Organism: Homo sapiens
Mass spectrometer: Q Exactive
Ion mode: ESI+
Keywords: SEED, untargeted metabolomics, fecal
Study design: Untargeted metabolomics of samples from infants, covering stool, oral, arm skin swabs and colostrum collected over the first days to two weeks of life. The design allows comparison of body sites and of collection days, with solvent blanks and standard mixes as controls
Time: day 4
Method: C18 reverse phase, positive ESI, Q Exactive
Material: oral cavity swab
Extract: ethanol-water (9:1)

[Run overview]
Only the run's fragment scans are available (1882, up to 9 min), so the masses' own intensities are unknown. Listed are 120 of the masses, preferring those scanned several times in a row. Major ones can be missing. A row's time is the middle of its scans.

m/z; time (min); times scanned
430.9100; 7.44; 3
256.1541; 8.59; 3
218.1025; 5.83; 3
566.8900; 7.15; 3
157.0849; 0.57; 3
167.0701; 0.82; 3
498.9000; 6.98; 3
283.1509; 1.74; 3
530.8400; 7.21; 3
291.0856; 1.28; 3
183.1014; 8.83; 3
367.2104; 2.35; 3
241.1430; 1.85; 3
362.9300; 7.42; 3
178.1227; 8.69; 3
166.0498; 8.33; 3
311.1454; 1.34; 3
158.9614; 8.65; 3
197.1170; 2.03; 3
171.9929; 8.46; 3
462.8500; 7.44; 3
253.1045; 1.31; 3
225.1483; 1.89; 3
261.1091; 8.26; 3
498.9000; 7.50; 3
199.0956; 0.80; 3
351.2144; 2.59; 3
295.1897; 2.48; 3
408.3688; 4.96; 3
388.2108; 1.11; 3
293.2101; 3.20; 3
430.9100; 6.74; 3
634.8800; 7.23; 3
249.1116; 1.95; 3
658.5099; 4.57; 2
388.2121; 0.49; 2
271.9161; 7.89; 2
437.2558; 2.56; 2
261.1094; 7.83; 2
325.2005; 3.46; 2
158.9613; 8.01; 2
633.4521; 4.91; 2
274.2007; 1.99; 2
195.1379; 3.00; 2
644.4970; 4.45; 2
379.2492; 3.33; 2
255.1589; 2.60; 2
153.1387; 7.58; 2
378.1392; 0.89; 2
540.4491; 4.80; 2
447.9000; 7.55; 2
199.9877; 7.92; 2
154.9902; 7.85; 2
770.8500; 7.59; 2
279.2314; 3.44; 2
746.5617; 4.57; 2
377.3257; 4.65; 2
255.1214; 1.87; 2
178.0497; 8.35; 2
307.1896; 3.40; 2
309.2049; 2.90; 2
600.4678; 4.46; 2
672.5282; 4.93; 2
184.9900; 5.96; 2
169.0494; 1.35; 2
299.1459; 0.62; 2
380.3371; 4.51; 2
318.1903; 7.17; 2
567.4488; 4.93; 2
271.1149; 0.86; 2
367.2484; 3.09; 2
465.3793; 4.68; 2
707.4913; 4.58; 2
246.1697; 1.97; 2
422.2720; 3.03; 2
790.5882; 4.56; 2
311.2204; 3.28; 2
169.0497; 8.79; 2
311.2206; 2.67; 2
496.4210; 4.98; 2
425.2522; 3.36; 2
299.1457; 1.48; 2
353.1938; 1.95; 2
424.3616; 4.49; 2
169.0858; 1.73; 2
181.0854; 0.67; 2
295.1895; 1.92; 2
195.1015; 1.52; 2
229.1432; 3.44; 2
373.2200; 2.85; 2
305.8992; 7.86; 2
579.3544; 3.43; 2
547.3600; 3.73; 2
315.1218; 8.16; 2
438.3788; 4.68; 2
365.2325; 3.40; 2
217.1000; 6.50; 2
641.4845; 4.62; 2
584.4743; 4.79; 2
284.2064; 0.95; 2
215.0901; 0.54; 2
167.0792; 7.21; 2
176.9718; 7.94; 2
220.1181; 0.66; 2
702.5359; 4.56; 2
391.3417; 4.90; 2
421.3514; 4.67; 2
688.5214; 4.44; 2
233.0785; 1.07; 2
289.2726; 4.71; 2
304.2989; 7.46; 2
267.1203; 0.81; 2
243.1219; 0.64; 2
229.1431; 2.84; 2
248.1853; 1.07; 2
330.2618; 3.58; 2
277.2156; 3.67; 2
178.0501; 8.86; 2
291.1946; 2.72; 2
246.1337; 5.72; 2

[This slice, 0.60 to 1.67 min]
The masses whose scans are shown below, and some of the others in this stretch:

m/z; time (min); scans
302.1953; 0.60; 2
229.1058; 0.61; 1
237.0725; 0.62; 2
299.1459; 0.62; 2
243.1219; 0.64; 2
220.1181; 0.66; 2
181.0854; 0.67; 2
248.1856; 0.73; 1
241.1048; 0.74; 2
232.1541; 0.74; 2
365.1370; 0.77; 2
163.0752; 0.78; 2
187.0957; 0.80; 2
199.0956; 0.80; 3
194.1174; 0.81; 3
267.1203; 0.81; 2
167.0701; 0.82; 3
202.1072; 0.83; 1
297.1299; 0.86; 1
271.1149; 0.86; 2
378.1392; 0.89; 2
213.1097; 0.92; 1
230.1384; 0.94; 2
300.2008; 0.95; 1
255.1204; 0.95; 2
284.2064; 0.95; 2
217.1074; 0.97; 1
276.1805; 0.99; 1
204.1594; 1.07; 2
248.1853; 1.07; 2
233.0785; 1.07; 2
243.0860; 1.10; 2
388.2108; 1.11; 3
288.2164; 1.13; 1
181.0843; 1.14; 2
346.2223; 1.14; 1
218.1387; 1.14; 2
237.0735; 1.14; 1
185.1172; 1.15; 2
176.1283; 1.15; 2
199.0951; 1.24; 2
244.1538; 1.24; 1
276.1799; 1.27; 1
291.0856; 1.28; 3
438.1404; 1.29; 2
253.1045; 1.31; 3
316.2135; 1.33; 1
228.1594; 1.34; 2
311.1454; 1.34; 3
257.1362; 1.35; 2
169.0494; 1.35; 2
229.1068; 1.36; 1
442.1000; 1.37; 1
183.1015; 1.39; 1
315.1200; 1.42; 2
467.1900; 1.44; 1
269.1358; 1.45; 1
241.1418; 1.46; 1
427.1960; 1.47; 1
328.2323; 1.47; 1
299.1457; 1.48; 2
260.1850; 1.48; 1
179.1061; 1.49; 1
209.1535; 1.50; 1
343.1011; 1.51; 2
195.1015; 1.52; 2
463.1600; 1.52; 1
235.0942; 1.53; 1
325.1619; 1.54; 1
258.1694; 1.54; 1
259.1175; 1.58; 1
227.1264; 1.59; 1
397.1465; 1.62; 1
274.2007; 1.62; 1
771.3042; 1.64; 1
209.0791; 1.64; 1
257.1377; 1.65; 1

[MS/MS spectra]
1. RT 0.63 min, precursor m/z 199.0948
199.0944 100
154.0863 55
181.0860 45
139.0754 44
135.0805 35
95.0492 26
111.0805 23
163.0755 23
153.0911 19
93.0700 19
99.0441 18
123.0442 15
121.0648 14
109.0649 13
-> Fragments with one fitting formula: 93.0700 C7H9+.

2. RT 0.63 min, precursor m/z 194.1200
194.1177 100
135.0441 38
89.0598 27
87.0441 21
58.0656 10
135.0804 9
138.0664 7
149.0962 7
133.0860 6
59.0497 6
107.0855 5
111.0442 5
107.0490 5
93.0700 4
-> C11H16NO2+; most likely C11H15NO2 as [M+H]+. No structure assigned. Confidence 0.86.
Fragment ions:
- 58.0656: C3H8N+
- 59.0497: C3H7O+
- 87.0441: C4H7O2+
- 93.0700: C7H9+
- 107.0490: C7H7O+ (C4H9NO lost)
- 107.0855: C8H11+ (C3H5NO2 lost)
- 111.0442: C6H7O2+ (C5H9N lost)
- 135.0441: C8H7O2+ (C3H9N lost)
- 138.0664: C8H10O2+•
- 149.0962: C10H13O+ (CH3NO lost)
- 194.1177: C11H16NO2+ (precursor)

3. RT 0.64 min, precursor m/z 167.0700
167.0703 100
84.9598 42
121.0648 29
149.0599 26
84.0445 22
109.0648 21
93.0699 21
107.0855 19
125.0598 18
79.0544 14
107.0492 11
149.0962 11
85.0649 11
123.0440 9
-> C9H11O3+; most likely C9H10O3 as [M+H]+. No structure assigned. Confidence 0.85.
Structure candidates for C9H10O3 [M+H]+, most likely first:
- 0.08 3-(4-hydroxyphenyl)propionic acid, O=C(O)CCc1ccc(O)cc1
- 0.04 4a-methyl-4,6-dihydro-3H-cyclopenta[b]pyran-2,5-dione, CC12CCC(=O)OC1=CCC2=O
- 0.04 6-methyl-3a,4,5,7a-tetrahydro-2-benzofuran-1,3-dione, CC1=CC2C(=O)OC(=O)C2CC1
- 0.04 4,6,7,8-tetrahydro-3H-chromene-2,5-dione, O=C1CCC2=C(CCCC2=O)O1
- 0.03 6-methyl-3,3a,7,7a-tetrahydro-1-benzofuran-2,4-dione, CC1=CC(=O)C2CC(=O)OC2C1
- 0.77 not listed
Fragment ions:
- 79.0544: C6H7+ (C3H4O3 lost)
- 85.0649: C5H9O+ (C4H2O2 lost)
- 93.0699: C7H9+ (C2H2O3 lost)
- 107.0492: C7H7O+ (C2H4O2 lost)
- 109.0648: C7H9O+ (C2H2O2 lost)
- 121.0648: C8H9O+ (CH2O2 lost)
- 123.0440: C7H7O2+ (C2H4O lost)
- 125.0598: C7H9O2+ (C2H2O lost)
- 149.0599: C9H9O2+ (H2O lost)
- 167.0703: C9H11O3+ (precursor)

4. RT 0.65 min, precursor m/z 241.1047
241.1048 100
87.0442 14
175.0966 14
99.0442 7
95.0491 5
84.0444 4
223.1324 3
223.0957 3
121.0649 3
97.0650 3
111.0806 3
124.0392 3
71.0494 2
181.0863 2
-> Ion formula probably C10H18NaO5+. This scan alone may not settle the call. Confidence 0.69.
Fragment ions:
- 71.0494: C4H7O+
- 87.0442: C4H7O2+
- 95.0491: C6H7O+
- 97.0650: C6H9O+
- 99.0442: C5H7O2+
- 111.0806: C7H11O+
- 121.0649: C8H9O+
- 175.0966: C8H15O4+ (C2H3NaO lost)
- 181.0863: C10H13O3+
- 241.1048: C10H18NaO5+ (precursor)

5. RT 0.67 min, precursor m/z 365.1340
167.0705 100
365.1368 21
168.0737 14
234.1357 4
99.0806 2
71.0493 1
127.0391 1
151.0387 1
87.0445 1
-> Ranked ion formulas (unconfirmed): C17H21N2O7+, score 0.71. Top candidate: [M+H]+ of C17H20N2O7.

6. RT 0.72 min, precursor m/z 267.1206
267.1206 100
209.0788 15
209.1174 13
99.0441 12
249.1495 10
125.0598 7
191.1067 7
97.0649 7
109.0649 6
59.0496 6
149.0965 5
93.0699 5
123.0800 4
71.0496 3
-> Ion formula probably C12H20NaO5+. Confidence 0.59.
Fragment ions:
- 59.0496: C3H7O+
- 71.0496: C4H7O+
- 93.0699: C7H9+
- 97.0649: C6H9O+
- 99.0441: C5H7O2+
- 109.0649: C7H9O+
- 125.0598: C7H9O2+
- 149.0965: C10H13O+
- 191.1067: C12H15O2+
- 209.0788: C9H14NaO4+ (C3H6O lost)
- 209.1174: C12H17O3+
- 267.1206: C12H20NaO5+ (precursor)

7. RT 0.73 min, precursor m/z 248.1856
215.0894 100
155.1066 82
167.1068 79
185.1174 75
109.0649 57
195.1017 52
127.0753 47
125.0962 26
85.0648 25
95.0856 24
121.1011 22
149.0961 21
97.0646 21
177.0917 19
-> Ion formula probably C12H26NO4+. Confidence 0.62.
Fragment ions:
- 85.0648: C5H9O+
- 95.0856: C7H11+
- 97.0646: C6H9O+
- 109.0649: C7H9O+
- 127.0753: C7H11O2+
- 149.0961: C10H13O+
- 155.1066: C9H15O2+
- 167.1068: C10H15O2+
- 185.1174: C10H17O3+

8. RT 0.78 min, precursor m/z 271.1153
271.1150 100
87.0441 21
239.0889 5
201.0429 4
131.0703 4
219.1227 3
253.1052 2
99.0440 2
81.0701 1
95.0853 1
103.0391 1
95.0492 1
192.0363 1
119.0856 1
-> C11H20NaO6+; most likely C11H20O6 as [M+Na]+. No structure assigned. This scan alone may not settle the call. Confidence 0.81.
Fragment ions:
- 81.0701: C6H9+
- 87.0441: C4H7O2+
- 95.0492: C6H7O+
- 95.0853: C7H11+
- 99.0440: C5H7O2+
- 103.0391: C4H7O3+
- 119.0856: C9H11+
- 131.0703: C6H11O3+
- 219.1227: C10H19O5+ (CHNaO lost)
- 239.0889: C10H16NaO5+ (CH4O lost)
- 253.1052: C11H18NaO5+ (H2O lost)
- 271.1150: C11H20NaO6+ (precursor)

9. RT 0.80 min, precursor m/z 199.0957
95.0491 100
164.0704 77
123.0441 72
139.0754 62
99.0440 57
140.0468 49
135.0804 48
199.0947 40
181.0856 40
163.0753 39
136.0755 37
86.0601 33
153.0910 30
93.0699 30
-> C10H15O4+; most likely C10H14O4 as [M+H]+. No structure assigned. Confidence 0.82.
Fragment ions:
- 93.0699: C7H9+
- 95.0491: C6H7O+
- 99.0440: C5H7O2+
- 123.0441: C7H7O2+ (C3H8O2 lost)
- 139.0754: C8H11O2+ (C2H4O2 lost)
- 140.0468: C7H8O3+•
- 153.0910: C9H13O2+ (CH2O2 lost)
- 163.0753: C10H11O2+ (2 H2O lost)
- 181.0856: C10H13O3+ (H2O lost)
- 199.0947: C10H15O4+ (precursor)

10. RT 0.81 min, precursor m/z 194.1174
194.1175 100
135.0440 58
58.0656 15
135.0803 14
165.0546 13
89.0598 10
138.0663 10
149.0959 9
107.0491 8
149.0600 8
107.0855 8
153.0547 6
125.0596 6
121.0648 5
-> C11H16NO2+; most likely C11H15NO2 as [M+H]+. No structure assigned. Confidence 0.72.
Fragment ions:
- 58.0656: C3H8N+
- 107.0491: C7H7O+ (C4H9NO lost)
- 107.0855: C8H11+ (C3H5NO2 lost)
- 121.0648: C8H9O+ (C3H7NO lost)
- 125.0596: C7H9O2+ (C4H7N lost)
- 135.0440: C8H7O2+ (C3H9N lost)
- 149.0600: C9H9O2+ (C2H7N lost)
- 149.0959: C10H13O+ (CH3NO lost)
- 194.1175: C11H16NO2+ (precursor)

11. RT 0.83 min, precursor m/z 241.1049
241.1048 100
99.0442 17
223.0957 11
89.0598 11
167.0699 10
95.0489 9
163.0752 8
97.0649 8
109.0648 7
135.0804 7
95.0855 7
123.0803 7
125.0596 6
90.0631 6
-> Neutral losses: H2O to 223.0957. Fragments with one fitting formula: 95.0855 C7H11+, 89.0598 C4H9O2+. Commonly read as 89.0598 (polyethylene glycol unit), though other structures fit.

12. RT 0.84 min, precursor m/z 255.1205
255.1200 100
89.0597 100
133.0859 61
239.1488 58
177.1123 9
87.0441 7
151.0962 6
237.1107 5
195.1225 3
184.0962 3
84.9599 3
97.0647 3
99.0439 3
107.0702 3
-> C11H20NaO5+; most likely C11H20O5 as [M+Na]+. No structure assigned. This scan alone may not settle the call. Confidence 0.71.
Fragment ions:
- 87.0441: C4H7O2+
- 89.0597: C4H9O2+
- 151.0962: C6H15O4+
- 177.1123: C8H17O4+ (C3H3NaO lost)
- 237.1107: C11H18NaO4+ (H2O lost)
- 255.1200: C11H20NaO5+ (precursor)

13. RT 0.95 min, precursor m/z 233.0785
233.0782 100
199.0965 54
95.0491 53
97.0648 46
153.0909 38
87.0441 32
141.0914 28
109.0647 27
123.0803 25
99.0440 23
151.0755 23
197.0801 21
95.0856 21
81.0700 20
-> Ion formula probably C11H14NaO4+. This scan alone may not settle the call. Confidence 0.87.
Fragment ions:
- 81.0700: C6H9+
- 87.0441: C4H7O2+
- 95.0491: C6H7O+
- 95.0856: C7H11+
- 97.0648: C6H9O+
- 99.0440: C5H7O2+
- 109.0647: C7H9O+
- 141.0914: C8H13O2+ (C3HNaO2 lost)
- 151.0755: C9H11O2+ (C2H3NaO2 lost)
- 153.0909: C9H13O2+ (C2HNaO2 lost)
- 197.0801: C10H13O4+ (CHNa lost)
- 233.0782: C11H14NaO4+ (precursor)

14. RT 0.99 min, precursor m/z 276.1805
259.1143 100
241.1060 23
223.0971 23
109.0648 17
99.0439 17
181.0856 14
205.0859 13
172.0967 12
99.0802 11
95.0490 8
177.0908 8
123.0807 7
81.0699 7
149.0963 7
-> Ion formula probably C13H26NO5+. Another ion of the same compound would help confirm this.

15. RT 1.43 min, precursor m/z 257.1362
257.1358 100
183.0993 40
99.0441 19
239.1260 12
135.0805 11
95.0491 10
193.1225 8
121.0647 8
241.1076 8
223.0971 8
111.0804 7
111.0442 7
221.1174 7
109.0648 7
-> Neutral losses: H2O to 239.1260.

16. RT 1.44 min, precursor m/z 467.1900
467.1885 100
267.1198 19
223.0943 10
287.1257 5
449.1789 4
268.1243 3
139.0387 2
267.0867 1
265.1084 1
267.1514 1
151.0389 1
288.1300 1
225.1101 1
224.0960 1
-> Ion formula probably C21H32NaO10+. Confidence 0.73.
Fragment ions:
- 139.0387: C7H7O3+
- 151.0389: C8H7O3+
- 223.0943: C10H16NaO4+
- 225.1101: C10H18NaO4+
- 265.1084: C14H17O5+
- 267.0867: C13H15O6+
- 267.1198: C12H20NaO5+
- 287.1257: C15H20NaO4+
- 449.1789: C21H30NaO9+ (H2O lost)
- 467.1885: C21H32NaO10+ (precursor)

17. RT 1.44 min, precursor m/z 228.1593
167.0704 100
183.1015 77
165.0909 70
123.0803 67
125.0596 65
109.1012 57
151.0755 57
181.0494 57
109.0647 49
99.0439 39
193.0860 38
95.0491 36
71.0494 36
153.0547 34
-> C12H22NO3+; most likely C12H18O3 as [M+NH4]+. No structure assigned. Confidence 0.95.
Fragment ions:
- 71.0494: C4H7O+
- 95.0491: C6H7O+
- 99.0439: C5H7O2+
- 109.0647: C7H9O+
- 109.1012: C8H13+
- 125.0596: C7H9O2+
- 151.0755: C9H11O2+
- 165.0909: C10H13O2+
- 183.1015: C10H15O3+ (C2H7N lost)

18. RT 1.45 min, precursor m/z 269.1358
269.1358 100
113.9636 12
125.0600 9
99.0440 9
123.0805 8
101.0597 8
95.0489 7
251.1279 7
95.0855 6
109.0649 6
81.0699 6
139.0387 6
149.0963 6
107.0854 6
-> Fragments with one fitting formula: 107.0854 C8H11+, 95.0855 C7H11+, 81.0699 C6H9+.

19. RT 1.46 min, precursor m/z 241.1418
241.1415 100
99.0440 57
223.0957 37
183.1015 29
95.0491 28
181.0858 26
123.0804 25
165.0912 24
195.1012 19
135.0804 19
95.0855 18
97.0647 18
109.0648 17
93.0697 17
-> The ion is C13H21O4+. This scan alone may not settle the call. Confidence 0.91.
Structure candidates for C13H20O4 [M+H]+, most likely first:
- 0.08 tridecane-2,5,8,11-tetrone, CCC(=O)CCC(=O)CCC(=O)CCC(C)=O
- 0.05 tridecane-2,5,8,12-tetrone, CC(=O)CCCC(=O)CCC(=O)CCC(C)=O
- 0.05 tridecane-2,5,9,12-tetrone, CC(=O)CCC(=O)CCCC(=O)CCC(C)=O
- 0.82 not listed
Fragment ions:
- 93.0697: C7H9+
- 95.0491: C6H7O+
- 95.0855: C7H11+
- 97.0647: C6H9O+
- 99.0440: C5H7O2+
- 109.0648: C7H9O+
- 165.0912: C10H13O2+ (C3H8O2 lost)
- 181.0858: C10H13O3+ (C3H8O lost)
- 183.1015: C10H15O3+ (C3H6O lost)
- 195.1012: C11H15O3+ (C2H6O lost)
- 241.1415: C13H21O4+ (precursor)

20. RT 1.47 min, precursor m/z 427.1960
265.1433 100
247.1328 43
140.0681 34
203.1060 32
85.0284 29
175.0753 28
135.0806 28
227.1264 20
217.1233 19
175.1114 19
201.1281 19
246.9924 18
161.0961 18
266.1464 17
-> Ion formula probably C21H31O9+. Another ion of the same compound would help confirm this. Confidence 0.84.
Fragment ions:
- 85.0284: C4H5O2+
- 161.0961: C11H13O+
- 175.0753: C11H11O2+
- 175.1114: C12H15O+
- 201.1281: C14H17O+
- 203.1060: C13H15O2+
- 217.1233: C14H17O2+
- 227.1264: C12H19O4+
- 247.1328: C15H19O3+
- 265.1433: C15H21O4+

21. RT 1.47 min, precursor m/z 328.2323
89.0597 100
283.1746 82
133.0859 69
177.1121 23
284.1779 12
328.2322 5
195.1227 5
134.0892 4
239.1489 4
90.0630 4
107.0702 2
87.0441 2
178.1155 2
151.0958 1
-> Tentatively CCOCCOCCOCCOCCOCCOCCO (C14H30O7, [M+NH4]+). Confidence 0.63.
Structure candidates for C14H30O7 [M+NH4]+, most likely first:
- 0.63 CCOCCOCCOCCOCCOCCOCCO
- 0.37 not listed
Fragment ions:
- 89.0597: C4H9O2+
- 177.1121: C8H17O4+
- 195.1227: C8H19O5+
- 239.1489: C10H23O6+ (C4H11NO lost)
- 283.1746: C12H27O7+ (C2H7N lost)
- 328.2322: C14H34NO7+ (precursor)

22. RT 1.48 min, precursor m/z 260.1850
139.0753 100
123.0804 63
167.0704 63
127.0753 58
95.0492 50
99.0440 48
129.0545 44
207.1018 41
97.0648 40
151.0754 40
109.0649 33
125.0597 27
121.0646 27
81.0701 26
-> C13H26NO4+; most likely C13H22O4 as [M+NH4]+. No structure assigned. This scan alone may not settle the call. Confidence 0.75.
Fragment ions:
- 81.0701: C6H9+
- 95.0492: C6H7O+
- 97.0648: C6H9O+
- 99.0440: C5H7O2+
- 109.0649: C7H9O+
- 121.0646: C8H9O+
- 125.0597: C7H9O2+
- 127.0753: C7H11O2+
- 129.0545: C6H9O3+
- 139.0753: C8H11O2+

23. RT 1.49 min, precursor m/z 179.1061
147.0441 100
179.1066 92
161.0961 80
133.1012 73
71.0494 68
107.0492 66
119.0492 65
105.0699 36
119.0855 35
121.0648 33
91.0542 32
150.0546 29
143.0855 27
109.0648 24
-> The ion is C11H15O2+. Confidence 1.00.
Fragment ions:
- 71.0494: C4H7O+
- 91.0542: C7H7+ (C4H8O2 lost)
- 105.0699: C8H9+ (C3H6O2 lost)
- 107.0492: C7H7O+ (C4H8O lost)
- 109.0648: C7H9O+ (C4H6O lost)
- 119.0492: C8H7O+ (C3H8O lost)
- 119.0855: C9H11+ (C2H4O2 lost)
- 121.0648: C8H9O+ (C3H6O lost)
- 143.0855: C11H11+ (2 H2O lost)
- 161.0961: C11H13O+ (H2O lost)
- 179.1066: C11H15O2+ (precursor)

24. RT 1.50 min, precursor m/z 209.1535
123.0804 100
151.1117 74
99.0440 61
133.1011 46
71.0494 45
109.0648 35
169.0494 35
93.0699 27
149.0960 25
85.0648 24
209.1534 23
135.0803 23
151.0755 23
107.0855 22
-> C13H21O2+; most likely C13H20O2 as [M+H]+. No structure assigned. Confidence 0.78.
Structure candidates for C13H20O2 [M+H]+, most likely first:
- 0.13 CC(=O)C=CC12OC1(C)CCCC2(C)C
- 0.09 3,5,5-trimethyl-4-(3-oxobutyl)cyclohex-2-en-1-one, CC(=O)CCC1C(C)=CC(=O)CC1(C)C
- 0.78 not listed
Fragment ions:
- 71.0494: C4H7O+
- 85.0648: C5H9O+
- 93.0699: C7H9+
- 99.0440: C5H7O2+
- 107.0855: C8H11+
- 109.0648: C7H9O+
- 149.0960: C10H13O+ (C3H8O lost)
- 151.0755: C9H11O2+ (C4H10 lost)
- 151.1117: C10H15O+ (C3H6O lost)
- 209.1534: C13H21O2+ (precursor)

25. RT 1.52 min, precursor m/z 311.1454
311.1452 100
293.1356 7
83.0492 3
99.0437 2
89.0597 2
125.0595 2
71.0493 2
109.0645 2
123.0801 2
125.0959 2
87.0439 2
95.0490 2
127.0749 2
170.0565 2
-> Neutral losses: H2O to 293.1356. Ranked ion formulas (unconfirmed): C11H23N2O8+, score 0.51. Top candidate: [M+H]+ of C11H22N2O8. If C11H23N2O8+: peaks explained: 293.1356 C11H21N2O7+, 127.0749 C7H11O2+, 125.0595 C7H9O2+, 109.0645 C7H9O+, 99.0437 C5H7O2+, 95.0490 C6H7O+, 89.0597 C4H9O2+, 87.0439 C4H7O2+, 83.0492 C5H7O+, 71.0493 C4H7O+.

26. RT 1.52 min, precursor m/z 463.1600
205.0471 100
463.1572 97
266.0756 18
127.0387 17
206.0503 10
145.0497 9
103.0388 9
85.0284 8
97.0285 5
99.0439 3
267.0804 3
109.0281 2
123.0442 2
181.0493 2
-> Ion formula probably C21H28NaO10+. This scan alone may not settle the call. Confidence 0.73.
Structure candidates for C21H28O10 [M+Na]+, most likely first:
- 0.37 COc1cc(C(O)C(CO)Oc2c(OC)cc(C(O)C(O)CO)cc2OC)ccc1O
- 0.63 not listed
Fragment ions:
- 85.0284: C4H5O2+
- 97.0285: C5H5O2+
- 103.0388: C4H7O3+
- 127.0387: C6H7O3+
- 145.0497: C6H9O4+
- 205.0471: C9H10NaO4+
- 266.0756: C11H15NaO6+•
- 463.1572: C21H28NaO10+ (precursor)

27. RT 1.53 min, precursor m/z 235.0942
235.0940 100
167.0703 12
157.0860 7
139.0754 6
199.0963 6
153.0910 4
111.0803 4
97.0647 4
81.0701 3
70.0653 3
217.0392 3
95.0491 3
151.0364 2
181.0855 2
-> Fragments with one fitting formula: 81.0701 C6H9+, 70.0653 C4H8N+. Commonly read as 70.0653 (proline immonium), though other structures fit.

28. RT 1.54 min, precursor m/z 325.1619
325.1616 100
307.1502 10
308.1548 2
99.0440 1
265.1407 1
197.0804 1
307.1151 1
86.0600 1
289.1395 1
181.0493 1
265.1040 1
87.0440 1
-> C15H26NaO6+; most likely C15H26O6 as [M+Na]+. No structure assigned. Confidence 0.78.
Fragment ions:
- 87.0440: C4H7O2+
- 99.0440: C5H7O2+
- 197.0804: C10H13O4+
- 265.1040: C12H18NaO5+ (C3H8O lost)
- 265.1407: C13H22NaO4+ (C2H4O2 lost)
- 307.1502: C15H24NaO5+ (H2O lost)
- 325.1616: C15H26NaO6+ (precursor)

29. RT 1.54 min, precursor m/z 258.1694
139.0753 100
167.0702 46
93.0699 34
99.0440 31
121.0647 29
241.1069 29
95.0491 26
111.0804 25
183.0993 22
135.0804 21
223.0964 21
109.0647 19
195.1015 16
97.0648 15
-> C13H24NO4+; most likely C13H20O4 as [M+NH4]+. No structure assigned. Confidence 0.86.
Fragment ions:
- 93.0699: C7H9+
- 95.0491: C6H7O+
- 97.0648: C6H9O+
- 99.0440: C5H7O2+
- 109.0647: C7H9O+
- 111.0804: C7H11O+
- 121.0647: C8H9O+
- 139.0753: C8H11O2+
- 195.1015: C11H15O3+

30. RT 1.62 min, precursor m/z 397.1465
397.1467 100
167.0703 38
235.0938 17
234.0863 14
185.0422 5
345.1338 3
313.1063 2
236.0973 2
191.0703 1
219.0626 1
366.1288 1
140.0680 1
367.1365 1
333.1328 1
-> [M+Na]+ of C17H26O9; a weak lead is Dihydrosyringin, COc1cc(CCCO)cc(OC)c1OC1OC(CO)C(O)C(O)C1O or something close to it. Confidence 0.51.
Structure candidates for C17H26O9 [M+Na]+, most likely first:
- 0.41 Dihydrosyringin, COc1cc(CCCO)cc(OC)c1OC1OC(CO)C(O)C(O)C1O
- 0.59 not listed
Fragment ions:
- 167.0703: C9H11O3+
- 185.0422: C6H10NaO5+
- 234.0863: C11H15NaO4+•
- 235.0938: C11H16NaO4+
- 397.1467: C17H26NaO9+ (precursor)

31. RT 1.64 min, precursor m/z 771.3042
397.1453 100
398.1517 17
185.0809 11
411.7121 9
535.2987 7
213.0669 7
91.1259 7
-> Elutes with scan 30, and the two masses fit one molecule, C17H26O9, as [M+Na]+ there and [2M+Na]+ here. The ion is then C34H52NaO18+.
Fragment ions:
- 185.0809: C9H13O4+
- 398.1517: C26H22O4+•
- 535.2987: C22H47O14+

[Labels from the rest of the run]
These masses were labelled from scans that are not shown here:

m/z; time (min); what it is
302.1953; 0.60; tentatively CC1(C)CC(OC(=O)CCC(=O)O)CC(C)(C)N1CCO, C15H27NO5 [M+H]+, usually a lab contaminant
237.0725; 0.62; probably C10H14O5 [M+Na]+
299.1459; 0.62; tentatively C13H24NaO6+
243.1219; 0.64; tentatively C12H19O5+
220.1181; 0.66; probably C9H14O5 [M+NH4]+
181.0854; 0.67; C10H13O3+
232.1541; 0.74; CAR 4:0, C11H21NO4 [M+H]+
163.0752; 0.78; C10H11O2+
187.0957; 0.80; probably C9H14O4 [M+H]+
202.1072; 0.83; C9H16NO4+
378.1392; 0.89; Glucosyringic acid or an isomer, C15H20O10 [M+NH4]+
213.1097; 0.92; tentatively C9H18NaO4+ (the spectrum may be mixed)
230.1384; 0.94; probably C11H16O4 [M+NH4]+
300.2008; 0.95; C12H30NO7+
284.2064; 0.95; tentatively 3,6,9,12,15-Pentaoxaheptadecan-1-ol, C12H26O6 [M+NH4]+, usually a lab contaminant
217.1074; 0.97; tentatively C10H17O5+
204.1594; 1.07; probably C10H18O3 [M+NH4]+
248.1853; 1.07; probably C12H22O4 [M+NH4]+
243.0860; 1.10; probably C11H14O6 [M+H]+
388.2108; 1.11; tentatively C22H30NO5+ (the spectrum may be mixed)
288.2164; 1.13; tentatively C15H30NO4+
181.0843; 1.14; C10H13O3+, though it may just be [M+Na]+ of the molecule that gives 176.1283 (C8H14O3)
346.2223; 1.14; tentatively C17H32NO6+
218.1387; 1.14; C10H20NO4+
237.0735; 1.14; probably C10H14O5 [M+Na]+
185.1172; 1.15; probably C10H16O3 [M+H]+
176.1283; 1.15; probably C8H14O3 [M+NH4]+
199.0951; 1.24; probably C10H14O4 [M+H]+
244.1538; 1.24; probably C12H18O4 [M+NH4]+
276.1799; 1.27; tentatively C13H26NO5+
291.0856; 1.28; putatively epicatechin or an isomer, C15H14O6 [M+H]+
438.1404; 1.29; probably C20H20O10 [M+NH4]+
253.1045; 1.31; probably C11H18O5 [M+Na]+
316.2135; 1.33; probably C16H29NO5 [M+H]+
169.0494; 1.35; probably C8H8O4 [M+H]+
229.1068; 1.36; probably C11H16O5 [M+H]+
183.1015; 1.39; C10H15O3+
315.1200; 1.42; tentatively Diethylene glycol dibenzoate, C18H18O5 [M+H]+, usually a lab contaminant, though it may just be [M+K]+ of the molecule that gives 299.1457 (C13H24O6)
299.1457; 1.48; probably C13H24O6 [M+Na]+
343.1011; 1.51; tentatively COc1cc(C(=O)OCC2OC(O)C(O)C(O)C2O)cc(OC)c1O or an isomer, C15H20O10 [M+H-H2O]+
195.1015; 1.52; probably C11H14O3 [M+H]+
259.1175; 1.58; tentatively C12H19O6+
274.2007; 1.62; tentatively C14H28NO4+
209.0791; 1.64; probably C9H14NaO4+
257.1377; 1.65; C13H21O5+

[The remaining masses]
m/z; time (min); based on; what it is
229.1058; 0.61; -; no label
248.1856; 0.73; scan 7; tentatively C12H26NO4+
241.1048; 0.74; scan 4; tentatively C10H18NaO5+
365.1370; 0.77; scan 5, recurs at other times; no label (perhaps background, or a peak's tail)
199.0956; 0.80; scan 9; probably C10H14O4 [M+H]+
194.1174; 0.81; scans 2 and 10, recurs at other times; probably C11H15NO2 [M+H]+ (perhaps background, or a peak's tail)
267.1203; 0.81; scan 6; tentatively C12H20NaO5+
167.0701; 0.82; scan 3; probably C9H10O3 [M+H]+
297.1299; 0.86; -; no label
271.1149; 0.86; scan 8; probably C11H20O6 [M+Na]+
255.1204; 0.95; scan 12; probably C11H20O5 [M+Na]+
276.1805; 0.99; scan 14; tentatively C13H26NO5+
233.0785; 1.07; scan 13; tentatively C11H14NaO4+
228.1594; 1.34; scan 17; probably C12H18O3 [M+NH4]+
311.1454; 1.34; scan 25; no label
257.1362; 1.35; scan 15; no label
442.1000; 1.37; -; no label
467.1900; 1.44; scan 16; tentatively C21H32NaO10+
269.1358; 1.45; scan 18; no label
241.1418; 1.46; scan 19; probably C13H21O4+
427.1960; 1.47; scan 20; tentatively C21H31O9+
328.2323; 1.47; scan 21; tentatively CCOCCOCCOCCOCCOCCOCCO, C14H30O7 [M+NH4]+, usually a lab contaminant
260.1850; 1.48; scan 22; probably C13H22O4 [M+NH4]+
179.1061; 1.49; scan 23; C11H15O2+
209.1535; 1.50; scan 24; probably C13H20O2 [M+H]+
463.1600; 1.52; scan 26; tentatively C21H28NaO10+
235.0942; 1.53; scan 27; no label
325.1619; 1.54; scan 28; probably C15H26O6 [M+Na]+
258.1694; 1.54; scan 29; probably C13H20O4 [M+NH4]+
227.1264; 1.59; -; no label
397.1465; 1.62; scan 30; tentatively Dihydrosyringin or an isomer, C17H26O9 [M+Na]+
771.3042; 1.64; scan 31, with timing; probably [2M+Na]+ of the molecule that gives 397.1465 (tentatively Dihydrosyringin or an isomer)

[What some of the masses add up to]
- At 1.62 min, 2 masses probably come from one molecule, tentatively Dihydrosyringin or an isomer (C17H26O9): 397.1465 [M+Na]+ and 771.3042 [2M+Na]+.